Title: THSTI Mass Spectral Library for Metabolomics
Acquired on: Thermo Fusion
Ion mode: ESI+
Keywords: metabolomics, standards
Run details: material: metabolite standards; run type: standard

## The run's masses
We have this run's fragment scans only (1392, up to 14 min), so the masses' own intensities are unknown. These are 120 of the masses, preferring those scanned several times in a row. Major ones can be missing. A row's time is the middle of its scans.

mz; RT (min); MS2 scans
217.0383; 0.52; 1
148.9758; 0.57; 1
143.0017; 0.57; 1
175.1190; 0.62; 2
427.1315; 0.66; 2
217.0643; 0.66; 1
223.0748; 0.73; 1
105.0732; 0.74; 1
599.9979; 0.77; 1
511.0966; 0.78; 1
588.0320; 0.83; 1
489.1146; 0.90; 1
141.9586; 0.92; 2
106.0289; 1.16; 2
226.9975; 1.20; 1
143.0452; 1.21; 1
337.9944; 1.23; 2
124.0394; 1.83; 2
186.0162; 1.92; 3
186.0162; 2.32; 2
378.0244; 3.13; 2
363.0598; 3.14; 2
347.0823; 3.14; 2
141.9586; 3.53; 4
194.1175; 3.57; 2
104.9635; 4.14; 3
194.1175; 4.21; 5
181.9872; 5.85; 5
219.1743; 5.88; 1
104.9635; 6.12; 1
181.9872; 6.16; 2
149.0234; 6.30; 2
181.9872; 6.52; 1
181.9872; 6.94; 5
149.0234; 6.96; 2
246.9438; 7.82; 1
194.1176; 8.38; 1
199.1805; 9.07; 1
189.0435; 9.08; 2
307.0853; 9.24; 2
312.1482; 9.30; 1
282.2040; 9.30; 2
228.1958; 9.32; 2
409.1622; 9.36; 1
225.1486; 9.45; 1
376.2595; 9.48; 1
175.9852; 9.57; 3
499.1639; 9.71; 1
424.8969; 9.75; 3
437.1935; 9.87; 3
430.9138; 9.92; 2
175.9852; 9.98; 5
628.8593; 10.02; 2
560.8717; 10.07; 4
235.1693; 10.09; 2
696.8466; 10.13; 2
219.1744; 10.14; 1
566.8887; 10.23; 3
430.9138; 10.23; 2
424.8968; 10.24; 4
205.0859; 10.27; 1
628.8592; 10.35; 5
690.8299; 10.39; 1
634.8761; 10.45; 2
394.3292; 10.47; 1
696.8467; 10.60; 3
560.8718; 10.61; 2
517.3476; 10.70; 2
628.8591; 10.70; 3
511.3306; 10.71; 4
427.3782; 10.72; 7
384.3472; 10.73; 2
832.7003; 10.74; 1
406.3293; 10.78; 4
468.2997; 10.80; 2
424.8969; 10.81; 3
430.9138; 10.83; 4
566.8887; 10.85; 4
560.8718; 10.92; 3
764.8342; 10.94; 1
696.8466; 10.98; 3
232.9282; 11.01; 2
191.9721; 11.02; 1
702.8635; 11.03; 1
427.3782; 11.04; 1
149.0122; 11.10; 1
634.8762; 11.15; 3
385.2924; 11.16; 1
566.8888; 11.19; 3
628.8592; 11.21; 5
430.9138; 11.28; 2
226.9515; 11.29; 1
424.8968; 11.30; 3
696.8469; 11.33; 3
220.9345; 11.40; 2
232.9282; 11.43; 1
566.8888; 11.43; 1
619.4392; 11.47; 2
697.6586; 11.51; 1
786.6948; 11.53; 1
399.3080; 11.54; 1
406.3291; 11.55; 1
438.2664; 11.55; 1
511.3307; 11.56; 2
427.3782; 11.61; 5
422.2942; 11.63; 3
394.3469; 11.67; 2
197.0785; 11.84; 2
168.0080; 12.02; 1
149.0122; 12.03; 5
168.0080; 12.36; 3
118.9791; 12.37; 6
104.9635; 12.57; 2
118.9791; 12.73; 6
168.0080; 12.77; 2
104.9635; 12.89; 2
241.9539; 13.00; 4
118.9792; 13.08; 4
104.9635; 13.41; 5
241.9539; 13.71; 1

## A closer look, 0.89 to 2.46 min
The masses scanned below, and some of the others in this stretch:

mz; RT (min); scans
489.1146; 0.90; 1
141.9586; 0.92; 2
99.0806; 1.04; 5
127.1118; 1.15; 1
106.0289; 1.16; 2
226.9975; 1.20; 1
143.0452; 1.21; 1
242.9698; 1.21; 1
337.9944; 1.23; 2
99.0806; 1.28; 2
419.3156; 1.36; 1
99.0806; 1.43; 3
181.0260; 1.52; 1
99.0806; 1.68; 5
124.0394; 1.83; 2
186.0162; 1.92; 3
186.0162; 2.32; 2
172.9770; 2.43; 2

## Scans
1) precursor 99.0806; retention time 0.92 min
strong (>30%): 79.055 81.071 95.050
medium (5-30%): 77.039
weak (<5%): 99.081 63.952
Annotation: Ion C6H11O+, likely [M+H]+ of C6H10O; structure open.

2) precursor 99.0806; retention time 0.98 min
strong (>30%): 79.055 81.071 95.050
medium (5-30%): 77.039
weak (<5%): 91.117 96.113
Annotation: Ion C6H11O+, likely [M+H]+ of C6H10O; structure open.

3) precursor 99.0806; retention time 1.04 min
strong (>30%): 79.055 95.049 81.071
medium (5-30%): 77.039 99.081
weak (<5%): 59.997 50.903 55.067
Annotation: Ion C6H11O+, likely [M+H]+ of C6H10O; structure open.

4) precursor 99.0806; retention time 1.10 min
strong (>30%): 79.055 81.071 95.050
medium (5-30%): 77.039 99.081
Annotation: Ion C6H11O+, likely [M+H]+ of C6H10O; structure open.

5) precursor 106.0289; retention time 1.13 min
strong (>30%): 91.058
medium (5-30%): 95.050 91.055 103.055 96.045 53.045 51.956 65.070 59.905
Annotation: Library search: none. Formula: undetermined.

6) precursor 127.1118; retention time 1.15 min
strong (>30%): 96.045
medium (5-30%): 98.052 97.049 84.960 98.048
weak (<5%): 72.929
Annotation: Ion C8H15O+, likely [M+H]+ of C8H14O; structure open. Some main peaks are unassigned, so the spectrum may be mixed.

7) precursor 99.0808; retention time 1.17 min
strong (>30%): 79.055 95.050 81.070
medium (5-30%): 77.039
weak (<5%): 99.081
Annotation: Ion C6H11O+, likely [M+H]+ of C6H10O; structure open.

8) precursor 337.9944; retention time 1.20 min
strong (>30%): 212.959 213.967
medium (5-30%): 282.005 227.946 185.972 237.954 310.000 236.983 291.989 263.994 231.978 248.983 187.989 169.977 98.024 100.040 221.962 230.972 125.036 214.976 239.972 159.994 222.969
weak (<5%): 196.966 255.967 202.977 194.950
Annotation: Likely inorganic or metal-containing ion.

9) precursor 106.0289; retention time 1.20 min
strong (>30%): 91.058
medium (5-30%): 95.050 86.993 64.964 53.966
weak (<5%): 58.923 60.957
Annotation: Best ion formula, uncertain: C6H4NO+. Another ion of the same compound would help confirm this. Some main peaks are unassigned, so the spectrum may be mixed.

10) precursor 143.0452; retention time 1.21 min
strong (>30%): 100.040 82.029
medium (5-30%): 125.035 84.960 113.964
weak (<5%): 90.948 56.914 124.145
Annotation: Tentatively 5-hydroxymethyluracil, OCc1cnc(O)nc1O (C5H6N2O3, [M+H]+).
Candidates for C5H6N2O3 [M+H]+, with the chance of each:
5-hydroxymethyluracil, OCc1cnc(O)nc1O (0.53)
other (0.47)
Peaks:
125.035 = C5H5N2O2+ loss of H2O
100.040 = C4H6NO2+ loss of HNCO
82.029 = C4H4NO+ loss of CH3NO2

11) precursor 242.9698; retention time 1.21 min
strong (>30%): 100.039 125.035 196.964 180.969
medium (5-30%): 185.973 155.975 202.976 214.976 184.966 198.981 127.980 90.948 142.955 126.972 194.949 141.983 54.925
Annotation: Best ion formula, uncertain: C6H6ClN2NaO3P+.

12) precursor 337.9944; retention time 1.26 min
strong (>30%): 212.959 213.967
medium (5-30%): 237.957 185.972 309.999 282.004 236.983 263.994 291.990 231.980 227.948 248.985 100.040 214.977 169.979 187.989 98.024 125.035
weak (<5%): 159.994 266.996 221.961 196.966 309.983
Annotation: Likely inorganic or metal-containing ion.

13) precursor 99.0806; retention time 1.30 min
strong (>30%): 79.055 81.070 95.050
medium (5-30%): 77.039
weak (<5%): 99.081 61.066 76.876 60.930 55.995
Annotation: Ion C6H11O+, likely [M+H]+ of C6H10O; structure open.

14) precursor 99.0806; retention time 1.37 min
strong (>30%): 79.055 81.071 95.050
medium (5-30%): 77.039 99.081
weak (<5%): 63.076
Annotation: Ion C6H11O+, likely [M+H]+ of C6H10O; structure open.

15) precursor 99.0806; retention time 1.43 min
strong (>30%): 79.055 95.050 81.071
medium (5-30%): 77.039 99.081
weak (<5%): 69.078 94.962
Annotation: Ion C6H11O+, likely [M+H]+ of C6H10O; structure open.

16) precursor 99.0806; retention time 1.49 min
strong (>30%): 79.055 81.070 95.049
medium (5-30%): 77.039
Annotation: Ion C6H11O+, likely [M+H]+ of C6H10O; structure open.

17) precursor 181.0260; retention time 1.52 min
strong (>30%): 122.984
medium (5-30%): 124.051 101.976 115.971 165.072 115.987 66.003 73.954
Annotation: Likely inorganic or metal-containing ion.

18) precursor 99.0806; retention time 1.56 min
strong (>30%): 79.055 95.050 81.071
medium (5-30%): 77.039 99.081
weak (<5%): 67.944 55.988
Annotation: Ion C6H11O+, likely [M+H]+ of C6H10O; structure open.

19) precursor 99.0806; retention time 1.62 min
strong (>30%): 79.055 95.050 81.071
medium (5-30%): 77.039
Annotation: Ion C6H11O+, likely [M+H]+ of C6H10O; structure open.

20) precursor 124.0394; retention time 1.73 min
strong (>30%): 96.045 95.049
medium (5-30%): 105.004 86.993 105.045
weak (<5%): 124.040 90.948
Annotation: Ion C6H6NO2+, likely [M+H]+ of C6H5NO2; structure open.
Peaks:
124.040 = precursor
96.045 = C5H6NO+ loss of CO

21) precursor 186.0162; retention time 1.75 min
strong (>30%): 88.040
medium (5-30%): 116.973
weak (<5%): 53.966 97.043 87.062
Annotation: Ion C3H9NO6P+, likely [M+H]+ of C3H8NO6P; structure open.
Candidates for C3H8NO6P [M+H]+, with the chance of each:
O-phosphoserine, NC(COP(=O)(O)O)C(=O)O (0.49)
other (0.51)
Peaks:
88.040 = C3H6NO2+ loss of H3PO4

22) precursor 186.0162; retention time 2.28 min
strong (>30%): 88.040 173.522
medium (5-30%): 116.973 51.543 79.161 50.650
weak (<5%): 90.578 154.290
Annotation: Ion C3H9NO6P+, likely [M+H]+ of C3H8NO6P; structure open.
Candidates for C3H8NO6P [M+H]+, with the chance of each:
O-phosphoserine, NC(COP(=O)(O)O)C(=O)O (0.11)
other (0.89)
Peaks:
88.040 = C3H6NO2+ loss of H3PO4

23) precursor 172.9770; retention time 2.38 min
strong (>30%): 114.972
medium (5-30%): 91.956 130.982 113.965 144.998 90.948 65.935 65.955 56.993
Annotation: Likely inorganic or metal-containing ion.

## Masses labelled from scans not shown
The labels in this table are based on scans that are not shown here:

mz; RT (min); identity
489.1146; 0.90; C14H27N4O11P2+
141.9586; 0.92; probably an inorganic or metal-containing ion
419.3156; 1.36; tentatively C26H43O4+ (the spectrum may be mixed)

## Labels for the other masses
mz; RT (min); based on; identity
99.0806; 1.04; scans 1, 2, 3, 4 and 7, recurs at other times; probably C6H10O [M+H]+ (perhaps background, or a peak's tail)
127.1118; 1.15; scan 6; probably C8H14O [M+H]+ (the spectrum may be mixed)
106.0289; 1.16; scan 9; tentatively C6H4NO+ (the spectrum may be mixed)
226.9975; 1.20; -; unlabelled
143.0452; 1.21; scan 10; tentatively 5-hydroxymethyluracil, C5H6N2O3 [M+H]+
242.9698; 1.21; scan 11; tentatively C6H6ClN2NaO3P+
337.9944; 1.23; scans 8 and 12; probably an inorganic or metal-containing ion
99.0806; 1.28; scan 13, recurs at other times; probably C6H10O [M+H]+ (perhaps background, or a peak's tail)
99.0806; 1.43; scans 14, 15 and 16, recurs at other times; probably C6H10O [M+H]+ (perhaps background, or a peak's tail)
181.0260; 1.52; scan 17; probably an inorganic or metal-containing ion
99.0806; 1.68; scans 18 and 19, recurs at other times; probably C6H10O [M+H]+ (perhaps background, or a peak's tail)
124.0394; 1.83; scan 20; probably C6H5NO2 [M+H]+
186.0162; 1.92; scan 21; probably C3H8NO6P [M+H]+
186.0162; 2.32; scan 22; probably C3H8NO6P [M+H]+
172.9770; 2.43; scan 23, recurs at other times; probably an inorganic or metal-containing ion (perhaps background, or a peak's tail)